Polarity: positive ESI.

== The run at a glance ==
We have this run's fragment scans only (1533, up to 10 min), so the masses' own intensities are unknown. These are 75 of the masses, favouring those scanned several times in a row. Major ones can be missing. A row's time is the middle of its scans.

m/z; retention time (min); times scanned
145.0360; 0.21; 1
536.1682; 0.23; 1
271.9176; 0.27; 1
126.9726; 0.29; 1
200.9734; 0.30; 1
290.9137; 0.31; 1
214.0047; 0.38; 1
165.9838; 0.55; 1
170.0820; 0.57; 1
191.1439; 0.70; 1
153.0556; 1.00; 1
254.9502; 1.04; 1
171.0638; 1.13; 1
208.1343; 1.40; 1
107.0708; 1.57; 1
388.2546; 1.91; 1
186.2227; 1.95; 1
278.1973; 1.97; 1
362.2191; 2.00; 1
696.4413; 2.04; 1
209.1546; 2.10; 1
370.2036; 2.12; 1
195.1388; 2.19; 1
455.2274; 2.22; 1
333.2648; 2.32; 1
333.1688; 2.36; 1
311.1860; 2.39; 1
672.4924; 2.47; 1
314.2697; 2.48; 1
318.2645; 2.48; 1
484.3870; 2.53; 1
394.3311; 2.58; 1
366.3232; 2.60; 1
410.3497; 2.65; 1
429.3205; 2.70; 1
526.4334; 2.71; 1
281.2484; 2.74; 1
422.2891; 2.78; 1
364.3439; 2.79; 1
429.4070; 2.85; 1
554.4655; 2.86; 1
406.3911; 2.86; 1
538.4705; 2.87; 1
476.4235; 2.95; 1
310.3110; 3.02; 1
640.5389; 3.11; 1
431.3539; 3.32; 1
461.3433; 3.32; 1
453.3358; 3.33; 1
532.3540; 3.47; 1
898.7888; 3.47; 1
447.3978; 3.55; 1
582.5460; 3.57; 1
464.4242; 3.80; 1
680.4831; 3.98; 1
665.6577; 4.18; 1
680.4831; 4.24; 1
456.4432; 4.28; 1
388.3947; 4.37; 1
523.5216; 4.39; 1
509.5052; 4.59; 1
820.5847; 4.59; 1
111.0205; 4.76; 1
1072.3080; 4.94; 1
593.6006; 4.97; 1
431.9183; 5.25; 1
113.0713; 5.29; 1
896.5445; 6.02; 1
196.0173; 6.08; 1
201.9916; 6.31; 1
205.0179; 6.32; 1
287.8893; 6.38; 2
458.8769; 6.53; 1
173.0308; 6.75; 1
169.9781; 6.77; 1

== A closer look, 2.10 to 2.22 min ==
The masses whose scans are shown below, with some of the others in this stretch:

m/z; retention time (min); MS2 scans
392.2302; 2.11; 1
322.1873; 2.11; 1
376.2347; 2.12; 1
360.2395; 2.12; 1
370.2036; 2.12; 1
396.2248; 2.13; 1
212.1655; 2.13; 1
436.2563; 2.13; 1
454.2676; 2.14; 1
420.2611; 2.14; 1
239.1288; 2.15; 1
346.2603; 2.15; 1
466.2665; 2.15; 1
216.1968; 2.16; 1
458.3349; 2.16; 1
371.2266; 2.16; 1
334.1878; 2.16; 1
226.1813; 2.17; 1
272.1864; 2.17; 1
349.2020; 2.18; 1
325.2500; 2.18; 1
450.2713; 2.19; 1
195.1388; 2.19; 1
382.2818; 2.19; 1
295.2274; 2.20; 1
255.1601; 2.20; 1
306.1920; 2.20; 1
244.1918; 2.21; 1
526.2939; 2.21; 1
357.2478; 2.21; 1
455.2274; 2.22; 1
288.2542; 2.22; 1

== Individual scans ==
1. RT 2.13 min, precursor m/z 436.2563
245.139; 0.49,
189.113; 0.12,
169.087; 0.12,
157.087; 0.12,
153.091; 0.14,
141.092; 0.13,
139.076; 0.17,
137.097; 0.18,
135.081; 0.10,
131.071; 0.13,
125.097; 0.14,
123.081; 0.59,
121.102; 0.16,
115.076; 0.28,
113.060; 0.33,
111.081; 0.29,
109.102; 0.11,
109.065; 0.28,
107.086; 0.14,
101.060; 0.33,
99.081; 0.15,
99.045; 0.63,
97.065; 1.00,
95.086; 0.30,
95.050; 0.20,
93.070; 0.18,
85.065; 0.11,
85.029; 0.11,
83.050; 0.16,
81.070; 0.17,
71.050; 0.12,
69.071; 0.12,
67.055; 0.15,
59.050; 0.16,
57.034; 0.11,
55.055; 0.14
C20H38NO9+; most likely C20H34O9 as [M+NH4]+. No structure assigned.
Assigned peaks:
- 55.055 C4H7+
- 57.034 C3H5O+
- 59.050 C3H7O+
- 67.055 C5H7+
- 69.071 C5H9+
- 71.050 C4H7O+
- 81.070 C6H9+
- 83.050 C5H7O+
- 85.029 C4H5O2+
- 85.065 C5H9O+
- 93.070 C7H9+
- 95.050 C6H7O+
- 95.086 C7H11+
- 97.065 C6H9O+
- 99.045 C5H7O2+
- 99.081 C6H11O+
- 101.060 C5H9O2+
- 107.086 C8H11+
- 109.065 C7H9O+
- 109.102 C8H13+
- 111.081 C7H11O+
- 113.060 C6H9O2+
- 115.076 C6H11O2+
- 121.102 C9H13+
- 123.081 C8H11O+
- 125.097 C8H13O+
- 131.071 C6H11O3+
- 135.081 C9H11O+
- 137.097 C9H13O+
- 139.076 C8H11O2+
- 141.092 C8H13O2+
- 153.091 C9H13O2+
- 157.087 C8H13O3+
- 169.087 C9H13O3+
- 189.113 C9H17O4+
- 245.139 C12H21O5+

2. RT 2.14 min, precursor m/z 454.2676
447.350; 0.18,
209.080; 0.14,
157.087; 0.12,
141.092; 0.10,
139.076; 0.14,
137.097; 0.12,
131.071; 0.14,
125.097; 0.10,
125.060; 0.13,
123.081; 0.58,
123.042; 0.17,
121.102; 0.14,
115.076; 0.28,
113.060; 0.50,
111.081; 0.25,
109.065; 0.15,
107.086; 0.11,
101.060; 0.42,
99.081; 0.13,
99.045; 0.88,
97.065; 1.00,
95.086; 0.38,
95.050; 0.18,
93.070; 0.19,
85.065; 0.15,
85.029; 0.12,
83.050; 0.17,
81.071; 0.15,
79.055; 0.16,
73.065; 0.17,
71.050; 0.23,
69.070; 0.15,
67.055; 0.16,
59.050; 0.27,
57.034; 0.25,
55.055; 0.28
C20H40NO10+; most likely C20H36O10 as [M+NH4]+. No structure assigned.
Assigned peaks:
- 55.055 C4H7+
- 57.034 C3H5O+
- 59.050 C3H7O+
- 67.055 C5H7+
- 69.070 C5H9+
- 71.050 C4H7O+
- 73.065 C4H9O+
- 79.055 C6H7+
- 81.071 C6H9+
- 83.050 C5H7O+
- 85.029 C4H5O2+
- 85.065 C5H9O+
- 93.070 C7H9+
- 95.050 C6H7O+
- 95.086 C7H11+
- 97.065 C6H9O+
- 99.045 C5H7O2+
- 99.081 C6H11O+
- 101.060 C5H9O2+
- 107.086 C8H11+
- 109.065 C7H9O+
- 111.081 C7H11O+
- 113.060 C6H9O2+
- 115.076 C6H11O2+
- 121.102 C9H13+
- 123.081 C8H11O+
- 125.060 C7H9O2+
- 125.097 C8H13O+
- 131.071 C6H11O3+
- 137.097 C9H13O+
- 139.076 C8H11O2+
- 141.092 C8H13O2+
- 157.087 C8H13O3+

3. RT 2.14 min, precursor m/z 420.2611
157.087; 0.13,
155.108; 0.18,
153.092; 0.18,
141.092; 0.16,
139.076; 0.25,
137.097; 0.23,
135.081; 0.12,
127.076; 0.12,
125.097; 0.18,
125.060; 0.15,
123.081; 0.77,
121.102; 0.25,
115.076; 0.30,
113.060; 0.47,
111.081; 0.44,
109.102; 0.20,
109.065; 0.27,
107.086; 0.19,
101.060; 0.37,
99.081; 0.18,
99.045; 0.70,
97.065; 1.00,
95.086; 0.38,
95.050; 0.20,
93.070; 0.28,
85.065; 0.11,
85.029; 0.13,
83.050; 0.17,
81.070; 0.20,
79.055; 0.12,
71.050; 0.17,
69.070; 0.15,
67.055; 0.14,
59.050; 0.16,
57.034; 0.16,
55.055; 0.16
C20H38NO8+; most likely C20H34O8 as [M+NH4]+. No structure assigned.
Assigned peaks:
- 55.055 C4H7+
- 57.034 C3H5O+
- 59.050 C3H7O+
- 67.055 C5H7+
- 69.070 C5H9+
- 71.050 C4H7O+
- 79.055 C6H7+
- 81.070 C6H9+
- 83.050 C5H7O+
- 85.029 C4H5O2+
- 85.065 C5H9O+
- 93.070 C7H9+
- 95.050 C6H7O+
- 95.086 C7H11+
- 97.065 C6H9O+
- 99.045 C5H7O2+
- 99.081 C6H11O+
- 101.060 C5H9O2+
- 107.086 C8H11+
- 109.065 C7H9O+
- 109.102 C8H13+
- 111.081 C7H11O+
- 113.060 C6H9O2+
- 115.076 C6H11O2+
- 121.102 C9H13+
- 123.081 C8H11O+
- 125.060 C7H9O2+
- 125.097 C8H13O+
- 127.076 C7H11O2+
- 135.081 C9H11O+
- 137.097 C9H13O+
- 139.076 C8H11O2+
- 141.092 C8H13O2+
- 153.092 C9H13O2+
- 155.108 C9H15O2+
- 157.087 C8H13O3+

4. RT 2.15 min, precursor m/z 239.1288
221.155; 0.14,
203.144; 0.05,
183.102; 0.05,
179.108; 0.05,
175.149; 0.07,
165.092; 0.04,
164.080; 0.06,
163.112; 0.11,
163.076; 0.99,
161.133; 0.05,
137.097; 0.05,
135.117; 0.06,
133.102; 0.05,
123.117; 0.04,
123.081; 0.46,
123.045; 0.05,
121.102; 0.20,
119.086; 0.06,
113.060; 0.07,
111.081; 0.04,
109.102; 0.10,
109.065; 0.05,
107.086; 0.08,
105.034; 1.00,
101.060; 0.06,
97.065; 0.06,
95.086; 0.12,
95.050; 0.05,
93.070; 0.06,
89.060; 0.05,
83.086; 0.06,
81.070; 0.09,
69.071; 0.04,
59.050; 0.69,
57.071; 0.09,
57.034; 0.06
C13H19O4+; most likely C13H18O4 as [M+H]+. No structure assigned.
Assigned peaks:
- 57.034 C3H5O+
- 57.071 C4H9+
- 59.050 C3H7O+
- 69.071 C5H9+
- 81.070 C6H9+
- 83.086 C6H11+
- 89.060 C4H9O2+
- 93.070 C7H9+
- 95.050 C6H7O+
- 95.086 C7H11+
- 97.065 C6H9O+
- 101.060 C5H9O2+
- 105.034 C7H5O+
- 107.086 C8H11+
- 109.065 C7H9O+
- 109.102 C8H13+
- 111.081 C7H11O+
- 113.060 C6H9O2+
- 119.086 C9H11+
- 121.102 C9H13+
- 123.045 C7H7O2+
- 123.081 C8H11O+
- 123.117 C9H15+
- 133.102 C10H13+
- 135.117 C10H15+
- 137.097 C9H13O+
- 161.133 C12H17+ (loss of CH2O4)
- 163.076 C10H11O2+ (loss of C3H8O2)
- 163.112 C11H15O+ (loss of C2H4O3)
- 165.092 C10H13O2+ (loss of C3H6O2)
- 179.108 C11H15O2+ (loss of C2H4O2)
- 183.102 C10H15O3+ (loss of C3H4O)

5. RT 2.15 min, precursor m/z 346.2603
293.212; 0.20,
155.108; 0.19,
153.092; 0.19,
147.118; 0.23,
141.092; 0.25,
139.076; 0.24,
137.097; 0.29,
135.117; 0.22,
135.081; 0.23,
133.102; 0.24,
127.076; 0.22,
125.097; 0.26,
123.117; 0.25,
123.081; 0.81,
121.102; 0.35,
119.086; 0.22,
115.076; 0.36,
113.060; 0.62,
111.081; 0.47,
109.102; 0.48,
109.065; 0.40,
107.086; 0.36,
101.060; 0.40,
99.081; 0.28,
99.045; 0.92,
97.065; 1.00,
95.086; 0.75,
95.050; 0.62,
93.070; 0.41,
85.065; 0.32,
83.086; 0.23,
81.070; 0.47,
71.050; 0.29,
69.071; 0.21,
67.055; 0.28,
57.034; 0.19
C18H36NO5+; most likely C18H32O5 as [M+NH4]+. No structure assigned.
Assigned peaks:
- 57.034 C3H5O+
- 67.055 C5H7+
- 69.071 C5H9+
- 71.050 C4H7O+
- 81.070 C6H9+
- 83.086 C6H11+
- 85.065 C5H9O+
- 93.070 C7H9+
- 95.050 C6H7O+
- 95.086 C7H11+
- 97.065 C6H9O+
- 99.045 C5H7O2+
- 99.081 C6H11O+
- 101.060 C5H9O2+
- 107.086 C8H11+
- 109.065 C7H9O+
- 109.102 C8H13+
- 111.081 C7H11O+
- 113.060 C6H9O2+
- 115.076 C6H11O2+
- 119.086 C9H11+
- 121.102 C9H13+
- 123.081 C8H11O+
- 123.117 C9H15+
- 125.097 C8H13O+
- 127.076 C7H11O2+
- 133.102 C10H13+
- 135.081 C9H11O+
- 135.117 C10H15+
- 137.097 C9H13O+
- 139.076 C8H11O2+
- 141.092 C8H13O2+
- 147.118 C11H15+
- 153.092 C9H13O2+
- 155.108 C9H15O2+
- 293.212 C18H29O3+ (loss of 2 H2O + NH3)

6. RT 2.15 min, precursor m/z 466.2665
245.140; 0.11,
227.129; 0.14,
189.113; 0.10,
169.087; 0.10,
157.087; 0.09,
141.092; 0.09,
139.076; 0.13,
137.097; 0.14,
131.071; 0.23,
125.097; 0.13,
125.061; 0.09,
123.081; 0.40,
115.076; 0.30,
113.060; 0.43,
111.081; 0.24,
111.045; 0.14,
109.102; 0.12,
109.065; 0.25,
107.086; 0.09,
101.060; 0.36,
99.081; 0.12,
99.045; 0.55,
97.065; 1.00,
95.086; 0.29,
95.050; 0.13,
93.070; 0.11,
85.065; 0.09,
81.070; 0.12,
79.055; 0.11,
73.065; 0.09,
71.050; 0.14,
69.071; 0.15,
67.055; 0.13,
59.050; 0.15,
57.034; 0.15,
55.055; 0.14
C21H40NO10+; most likely C21H36O10 as [M+NH4]+. No structure assigned.
Assigned peaks:
- 55.055 C4H7+
- 57.034 C3H5O+
- 59.050 C3H7O+
- 67.055 C5H7+
- 69.071 C5H9+
- 71.050 C4H7O+
- 73.065 C4H9O+
- 79.055 C6H7+
- 81.070 C6H9+
- 85.065 C5H9O+
- 93.070 C7H9+
- 95.050 C6H7O+
- 95.086 C7H11+
- 97.065 C6H9O+
- 99.045 C5H7O2+
- 99.081 C6H11O+
- 101.060 C5H9O2+
- 107.086 C8H11+
- 109.065 C7H9O+
- 109.102 C8H13+
- 111.045 C6H7O2+
- 111.081 C7H11O+
- 113.060 C6H9O2+
- 115.076 C6H11O2+
- 123.081 C8H11O+
- 125.061 C7H9O2+
- 125.097 C8H13O+
- 131.071 C6H11O3+
- 137.097 C9H13O+
- 139.076 C8H11O2+
- 141.092 C8H13O2+
- 157.087 C8H13O3+
- 169.087 C9H13O3+
- 189.113 C9H17O4+
- 227.129 C12H19O4+
- 245.140 C12H21O5+

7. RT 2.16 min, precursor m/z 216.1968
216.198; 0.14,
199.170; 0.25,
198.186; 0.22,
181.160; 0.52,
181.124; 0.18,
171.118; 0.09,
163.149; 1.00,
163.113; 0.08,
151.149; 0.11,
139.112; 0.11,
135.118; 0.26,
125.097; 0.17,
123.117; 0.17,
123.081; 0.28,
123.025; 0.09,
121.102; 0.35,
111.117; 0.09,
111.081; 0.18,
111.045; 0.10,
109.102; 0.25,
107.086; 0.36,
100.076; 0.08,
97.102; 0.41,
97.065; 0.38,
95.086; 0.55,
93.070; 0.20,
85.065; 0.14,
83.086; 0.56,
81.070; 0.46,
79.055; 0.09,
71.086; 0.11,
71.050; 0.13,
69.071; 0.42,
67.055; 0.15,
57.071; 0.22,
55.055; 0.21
Composition C12H26NO2+; not identified further.
Assigned peaks:
- 55.055 C4H7+
- 57.071 C4H9+
- 67.055 C5H7+
- 69.071 C5H9+
- 71.050 C4H7O+
- 71.086 C5H11+
- 79.055 C6H7+
- 81.070 C6H9+
- 83.086 C6H11+
- 85.065 C5H9O+
- 93.070 C7H9+
- 95.086 C7H11+
- 97.065 C6H9O+
- 97.102 C7H13+
- 100.076 C5H10NO+
- 107.086 C8H11+
- 109.102 C8H13+
- 111.081 C7H11O+
- 111.117 C8H15+
- 121.102 C9H13+
- 123.117 C9H15+
- 135.118 C10H15+
- 139.112 C9H15O+
- 151.149 C11H19+
- 163.149 C12H19+ (loss of 2 H2O + NH3)
- 181.160 C12H21O+ (loss of H2O + NH3)
- 198.186 C12H24NO+ (loss of H2O)
- 199.170 C12H23O2+ (loss of NH3)
- 216.198 C12H26NO2+ (precursor)

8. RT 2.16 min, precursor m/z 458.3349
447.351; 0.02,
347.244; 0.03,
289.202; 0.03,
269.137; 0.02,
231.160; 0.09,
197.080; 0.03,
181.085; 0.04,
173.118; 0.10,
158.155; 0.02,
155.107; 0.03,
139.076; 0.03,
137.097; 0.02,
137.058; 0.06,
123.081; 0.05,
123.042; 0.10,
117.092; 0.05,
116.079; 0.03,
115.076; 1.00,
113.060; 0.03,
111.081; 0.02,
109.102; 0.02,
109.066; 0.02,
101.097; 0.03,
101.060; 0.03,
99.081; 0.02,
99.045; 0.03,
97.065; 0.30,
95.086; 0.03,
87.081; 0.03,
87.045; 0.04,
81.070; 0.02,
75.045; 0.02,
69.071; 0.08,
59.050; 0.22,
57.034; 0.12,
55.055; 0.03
Best ion formula, uncertain: C21H48NO9+. Another ion of the same compound would help confirm this.
Assigned peaks:
- 57.034 C3H5O+
- 59.050 C3H7O+
- 69.071 C5H9+
- 97.065 C6H9O+
- 115.076 C6H11O2+
- 117.092 C6H13O2+
- 123.081 C8H11O+
- 173.118 C9H17O3+
- 231.160 C12H23O4+

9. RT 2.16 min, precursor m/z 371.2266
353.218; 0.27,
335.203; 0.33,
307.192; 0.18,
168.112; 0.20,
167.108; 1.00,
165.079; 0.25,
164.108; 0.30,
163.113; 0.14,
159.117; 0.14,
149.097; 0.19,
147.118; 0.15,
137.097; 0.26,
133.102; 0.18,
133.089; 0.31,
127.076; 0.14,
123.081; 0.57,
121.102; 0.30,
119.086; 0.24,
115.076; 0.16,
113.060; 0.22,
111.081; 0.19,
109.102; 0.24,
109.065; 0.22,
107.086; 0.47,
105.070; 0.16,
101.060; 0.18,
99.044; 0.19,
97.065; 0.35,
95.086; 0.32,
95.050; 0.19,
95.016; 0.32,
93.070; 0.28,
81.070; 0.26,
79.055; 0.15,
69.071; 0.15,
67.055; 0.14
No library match. No formula scored well. Fragments with one fitting formula: 163.113 C11H15O+, 159.117 C12H15+, 149.097 C10H13O+, 147.118 C11H15+, 137.097 C9H13O+, 133.102 C10H13+, 127.076 C7H11O2+, 123.081 C8H11O+, 121.102 C9H13+, 119.086 C9H11+, 115.076 C6H11O2+, 113.060 C6H9O2+, 111.081 C7H11O+, 109.102 C8H13+, 109.065 C7H9O+, 107.086 C8H11+, 105.070 C8H9+, 101.060 C5H9O2+, 99.044 C5H7O2+, 97.065 C6H9O+, 95.086 C7H11+, 95.050 C6H7O+, 93.070 C7H9+, 81.070 C6H9+, 79.055 C6H7+, 69.071 C5H9+, 67.055 C5H7+.

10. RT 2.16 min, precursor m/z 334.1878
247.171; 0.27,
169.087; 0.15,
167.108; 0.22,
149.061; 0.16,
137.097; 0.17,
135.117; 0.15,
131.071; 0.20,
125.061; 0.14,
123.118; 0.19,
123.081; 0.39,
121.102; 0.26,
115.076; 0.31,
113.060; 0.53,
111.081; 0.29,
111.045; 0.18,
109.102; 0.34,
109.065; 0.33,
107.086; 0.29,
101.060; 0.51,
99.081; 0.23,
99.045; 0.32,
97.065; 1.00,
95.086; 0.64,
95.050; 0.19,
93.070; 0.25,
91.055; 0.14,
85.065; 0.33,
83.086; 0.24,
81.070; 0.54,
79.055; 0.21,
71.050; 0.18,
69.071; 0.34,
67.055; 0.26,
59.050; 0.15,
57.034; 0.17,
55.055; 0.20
C15H28NO7+; most likely C15H24O7 as [M+NH4]+. No structure assigned.
Assigned peaks:
- 55.055 C4H7+
- 57.034 C3H5O+
- 59.050 C3H7O+
- 67.055 C5H7+
- 69.071 C5H9+
- 71.050 C4H7O+
- 79.055 C6H7+
- 81.070 C6H9+
- 83.086 C6H11+
- 85.065 C5H9O+
- 91.055 C7H7+
- 93.070 C7H9+
- 95.050 C6H7O+
- 95.086 C7H11+
- 97.065 C6H9O+
- 99.045 C5H7O2+
- 99.081 C6H11O+
- 101.060 C5H9O2+
- 107.086 C8H11+
- 109.065 C7H9O+
- 109.102 C8H13+
- 111.045 C6H7O2+
- 111.081 C7H11O+
- 113.060 C6H9O2+
- 115.076 C6H11O2+
- 121.102 C9H13+
- 123.081 C8H11O+
- 123.118 C9H15+
- 125.061 C7H9O2+
- 131.071 C6H11O3+
- 135.117 C10H15+
- 137.097 C9H13O+
- 149.061 C9H9O2+
- 167.108 C10H15O2+
- 169.087 C9H13O3+
Candidates for C15H24O7 [M+NH4]+, with the chance of each:
- 0.11 CC1(C)OCC(C2OC(C)(C)OC2C2OC(C)(C)OC2=O)O1
- 0.89 not listed

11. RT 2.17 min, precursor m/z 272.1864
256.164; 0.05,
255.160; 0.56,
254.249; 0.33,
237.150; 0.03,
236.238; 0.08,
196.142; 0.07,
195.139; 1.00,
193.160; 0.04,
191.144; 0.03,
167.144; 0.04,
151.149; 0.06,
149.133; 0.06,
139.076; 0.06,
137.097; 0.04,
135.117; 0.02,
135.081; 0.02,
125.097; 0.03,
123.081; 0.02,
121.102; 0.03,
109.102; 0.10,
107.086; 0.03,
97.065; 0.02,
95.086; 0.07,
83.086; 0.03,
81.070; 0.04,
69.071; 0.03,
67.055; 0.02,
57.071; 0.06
C14H26NO4+; most likely C14H22O4 as [M+NH4]+. No structure assigned.
Assigned peaks:
- 57.071 C4H9+
- 81.070 C6H9+
- 95.086 C7H11+
- 109.102 C8H13+
- 137.097 C9H13O+
- 139.076 C8H11O2+
- 149.133 C11H17+
- 151.149 C11H19+
- 195.139 C12H19O2+ (loss of C2H7NO2)
- 255.160 C14H23O4+ (loss of NH3)
Candidates for C14H22O4 [M+NH4]+, with the chance of each:
- 0.08 CCC1(C(C)C)OC(=O)C(=C(C)OC(C)=O)C1C
- 0.06 CC(C)(C)CC(C)(C)C1=CC(=O)OC1CC(=O)O
- 0.05 CCC1(CC)OC(=O)C(=C(C)OC(C)=O)C1(C)C
- 0.81 not listed

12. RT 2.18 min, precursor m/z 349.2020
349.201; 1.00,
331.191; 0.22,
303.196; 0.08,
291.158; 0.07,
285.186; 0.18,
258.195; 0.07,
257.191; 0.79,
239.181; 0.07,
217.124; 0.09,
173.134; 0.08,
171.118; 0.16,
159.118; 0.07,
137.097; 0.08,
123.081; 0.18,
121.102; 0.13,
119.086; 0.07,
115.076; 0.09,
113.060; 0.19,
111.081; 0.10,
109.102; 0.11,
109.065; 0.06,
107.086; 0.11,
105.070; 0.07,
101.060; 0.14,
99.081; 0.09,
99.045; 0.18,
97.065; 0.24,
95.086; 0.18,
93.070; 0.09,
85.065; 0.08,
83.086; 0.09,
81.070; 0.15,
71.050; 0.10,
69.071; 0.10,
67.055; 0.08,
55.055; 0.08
Composition C20H29O5+; not identified further.
Assigned peaks:
- 55.055 C4H7+
- 67.055 C5H7+
- 69.071 C5H9+
- 71.050 C4H7O+
- 81.070 C6H9+
- 83.086 C6H11+
- 85.065 C5H9O+
- 93.070 C7H9+
- 95.086 C7H11+
- 97.065 C6H9O+
- 99.045 C5H7O2+
- 99.081 C6H11O+
- 101.060 C5H9O2+
- 105.070 C8H9+
- 107.086 C8H11+
- 109.065 C7H9O+
- 109.102 C8H13+
- 111.081 C7H11O+
- 113.060 C6H9O2+
- 115.076 C6H11O2+
- 119.086 C9H11+
- 121.102 C9H13+
- 123.081 C8H11O+
- 137.097 C9H13O+
- 159.118 C12H15+
- 171.118 C13H15+
- 173.134 C13H17+
- 217.124 C14H17O2+
- 239.181 C18H23+
- 257.191 C18H25O+ (loss of C2H4O4)
- 285.186 C19H25O2+ (loss of CH2O2 + H2O)
- 303.196 C19H27O3+ (loss of CH2O2)
- 331.191 C20H27O4+ (loss of H2O)
- 349.201 C20H29O5+ (precursor)

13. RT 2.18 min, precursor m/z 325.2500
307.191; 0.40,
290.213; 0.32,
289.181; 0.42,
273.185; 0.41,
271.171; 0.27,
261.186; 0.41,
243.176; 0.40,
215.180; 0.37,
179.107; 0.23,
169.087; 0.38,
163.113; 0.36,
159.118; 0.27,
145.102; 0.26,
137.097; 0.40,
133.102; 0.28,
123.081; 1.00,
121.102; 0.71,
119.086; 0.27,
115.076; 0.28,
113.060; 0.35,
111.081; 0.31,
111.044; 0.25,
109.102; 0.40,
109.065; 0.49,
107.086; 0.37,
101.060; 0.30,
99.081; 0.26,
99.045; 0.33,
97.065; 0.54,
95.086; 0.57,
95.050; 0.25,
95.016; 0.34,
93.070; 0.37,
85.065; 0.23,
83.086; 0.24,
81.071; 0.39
Best ion formula, uncertain: C18H33N2O3+. The call may need more than this one scan.
Assigned peaks:
- 81.071 C6H9+
- 83.086 C6H11+
- 85.065 C5H9O+
- 93.070 C7H9+
- 95.050 C6H7O+
- 95.086 C7H11+
- 97.065 C6H9O+
- 99.045 C5H7O2+
- 99.081 C6H11O+
- 101.060 C5H9O2+
- 107.086 C8H11+
- 109.065 C7H9O+
- 109.102 C8H13+
- 111.044 C6H7O2+
- 111.081 C7H11O+
- 113.060 C6H9O2+
- 115.076 C6H11O2+
- 119.086 C9H11+
- 121.102 C9H13+
- 123.081 C8H11O+
- 133.102 C10H13+
- 137.097 C9H13O+
- 145.102 C11H13+
- 159.118 C12H15+
- 163.113 C11H15O+
- 169.087 C9H13O3+
- 179.107 C11H15O2+
- 215.180 C16H23+
- 243.176 C17H23O+
- 261.186 C17H25O2+
- 290.213 C18H28NO2+ (loss of H2O + NH3)

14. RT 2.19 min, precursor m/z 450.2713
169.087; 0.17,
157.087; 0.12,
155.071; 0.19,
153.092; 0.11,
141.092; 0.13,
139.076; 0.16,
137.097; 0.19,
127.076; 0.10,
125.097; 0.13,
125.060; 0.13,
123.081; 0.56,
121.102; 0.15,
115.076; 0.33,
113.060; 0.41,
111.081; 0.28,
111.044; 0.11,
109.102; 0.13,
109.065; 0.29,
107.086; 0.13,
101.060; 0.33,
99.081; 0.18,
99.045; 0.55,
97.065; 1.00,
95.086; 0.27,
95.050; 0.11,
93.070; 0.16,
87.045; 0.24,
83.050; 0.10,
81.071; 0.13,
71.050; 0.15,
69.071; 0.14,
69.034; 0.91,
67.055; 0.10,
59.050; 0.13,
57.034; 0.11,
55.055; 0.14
C21H40NO9+; most likely C21H36O9 as [M+NH4]+. No structure assigned.
Assigned peaks:
- 55.055 C4H7+
- 57.034 C3H5O+
- 59.050 C3H7O+
- 67.055 C5H7+
- 69.034 C4H5O+
- 69.071 C5H9+
- 71.050 C4H7O+
- 81.071 C6H9+
- 83.050 C5H7O+
- 87.045 C4H7O2+
- 93.070 C7H9+
- 95.050 C6H7O+
- 95.086 C7H11+
- 97.065 C6H9O+
- 99.045 C5H7O2+
- 99.081 C6H11O+
- 101.060 C5H9O2+
- 107.086 C8H11+
- 109.065 C7H9O+
- 109.102 C8H13+
- 111.044 C6H7O2+
- 111.081 C7H11O+
- 113.060 C6H9O2+
- 115.076 C6H11O2+
- 121.102 C9H13+
- 123.081 C8H11O+
- 125.060 C7H9O2+
- 125.097 C8H13O+
- 127.076 C7H11O2+
- 137.097 C9H13O+
- 139.076 C8H11O2+
- 141.092 C8H13O2+
- 153.092 C9H13O2+
- 155.071 C8H11O3+
- 157.087 C8H13O3+
- 169.087 C9H13O3+

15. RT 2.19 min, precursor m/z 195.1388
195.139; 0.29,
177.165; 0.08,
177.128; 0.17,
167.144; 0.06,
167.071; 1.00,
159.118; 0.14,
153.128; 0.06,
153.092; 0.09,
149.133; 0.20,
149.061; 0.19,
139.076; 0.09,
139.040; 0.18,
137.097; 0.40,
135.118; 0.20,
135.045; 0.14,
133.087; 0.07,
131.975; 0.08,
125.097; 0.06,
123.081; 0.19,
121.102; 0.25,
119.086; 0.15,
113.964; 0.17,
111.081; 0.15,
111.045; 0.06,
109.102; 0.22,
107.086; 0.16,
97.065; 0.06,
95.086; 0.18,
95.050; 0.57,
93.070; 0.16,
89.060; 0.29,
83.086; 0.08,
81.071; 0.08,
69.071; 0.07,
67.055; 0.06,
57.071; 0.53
C12H19O2+; most likely C12H18O2 as [M+H]+. No structure assigned.
Assigned peaks:
- 57.071 C4H9+
- 67.055 C5H7+
- 69.071 C5H9+
- 81.071 C6H9+
- 83.086 C6H11+
- 93.070 C7H9+
- 95.050 C6H7O+
- 95.086 C7H11+
- 97.065 C6H9O+ (loss of C6H10O)
- 107.086 C8H11+ (loss of C4H8O2)
- 109.102 C8H13+ (loss of C4H6O2)
- 111.045 C6H7O2+ (loss of C6H12)
- 111.081 C7H11O+ (loss of C5H8O)
- 119.086 C9H11+ (loss of C3H8O2)
- 121.102 C9H13+ (loss of C3H6O2)
- 123.081 C8H11O+ (loss of C4H8O)
- 125.097 C8H13O+ (loss of C4H6O)
- 135.118 C10H15+ (loss of C2H4O2)
- 137.097 C9H13O+ (loss of C3H6O)
- 139.076 C8H11O2+ (loss of C4H8)
- 149.133 C11H17+ (loss of CH2O2)
- 153.092 C9H13O2+ (loss of C3H6)
- 153.128 C10H17O+ (loss of C2H2O)
- 159.118 C12H15+ (loss of 2 H2O)
- 167.144 C11H19O+ (loss of CO)
- 177.128 C12H17O+ (loss of H2O)
- 195.139 C12H19O2+ (precursor)

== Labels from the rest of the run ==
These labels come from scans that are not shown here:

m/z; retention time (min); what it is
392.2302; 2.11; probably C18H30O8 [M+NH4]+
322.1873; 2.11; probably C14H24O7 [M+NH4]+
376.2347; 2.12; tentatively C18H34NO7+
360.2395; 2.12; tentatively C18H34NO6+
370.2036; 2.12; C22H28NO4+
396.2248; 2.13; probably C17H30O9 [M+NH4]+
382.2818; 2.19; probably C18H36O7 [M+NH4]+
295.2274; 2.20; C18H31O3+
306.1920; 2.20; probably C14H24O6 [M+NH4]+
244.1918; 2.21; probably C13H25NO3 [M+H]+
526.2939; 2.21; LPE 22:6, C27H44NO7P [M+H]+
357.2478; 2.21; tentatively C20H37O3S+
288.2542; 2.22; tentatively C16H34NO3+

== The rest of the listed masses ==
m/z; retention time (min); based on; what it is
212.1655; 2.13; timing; probably [M+NH4]+ of the molecule that gives 195.1388 (C12H18O2)
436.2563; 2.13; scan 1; probably C20H34O9 [M+NH4]+
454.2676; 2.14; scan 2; probably C20H36O10 [M+NH4]+
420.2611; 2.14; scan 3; probably C20H34O8 [M+NH4]+
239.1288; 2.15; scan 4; probably C13H18O4 [M+H]+
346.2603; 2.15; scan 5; probably C18H32O5 [M+NH4]+
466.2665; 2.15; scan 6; probably C21H36O10 [M+NH4]+
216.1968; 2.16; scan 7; C12H26NO2+
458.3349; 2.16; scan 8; tentatively C21H48NO9+
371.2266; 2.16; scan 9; no label
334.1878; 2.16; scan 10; probably C15H24O7 [M+NH4]+
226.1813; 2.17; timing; probably [M+H-H2O]+ of the molecule that gives 244.1918 (C13H25NO3)
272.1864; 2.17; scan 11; probably C14H22O4 [M+NH4]+
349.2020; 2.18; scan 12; C20H29O5+
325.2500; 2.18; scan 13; tentatively C18H33N2O3+
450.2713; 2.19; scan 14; probably C21H36O9 [M+NH4]+
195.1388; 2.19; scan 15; probably C12H18O2 [M+H]+
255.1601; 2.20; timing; probably [M+H]+ of the molecule that gives 272.1864 (C14H22O4)
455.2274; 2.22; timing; probably [M+Na]+ of the molecule that gives 450.2713 (C21H36O9)

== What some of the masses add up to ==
- At 2.17 min, 2 masses probably come from one molecule, C14H22O4: 272.1864 [M+NH4]+ and 255.1601 [M+H]+.
- At 2.19 min, 2 masses probably come from one molecule, C21H36O9: 450.2713 [M+NH4]+ and 455.2274 [M+Na]+.
- At 2.19 min, 2 masses probably come from one molecule, C12H18O2: 195.1388 [M+H]+ and 212.1655 [M+NH4]+.
- At 2.21 min, 2 masses probably come from one molecule, C13H25NO3: 244.1918 [M+H]+ and 226.1813 [M+H-H2O]+.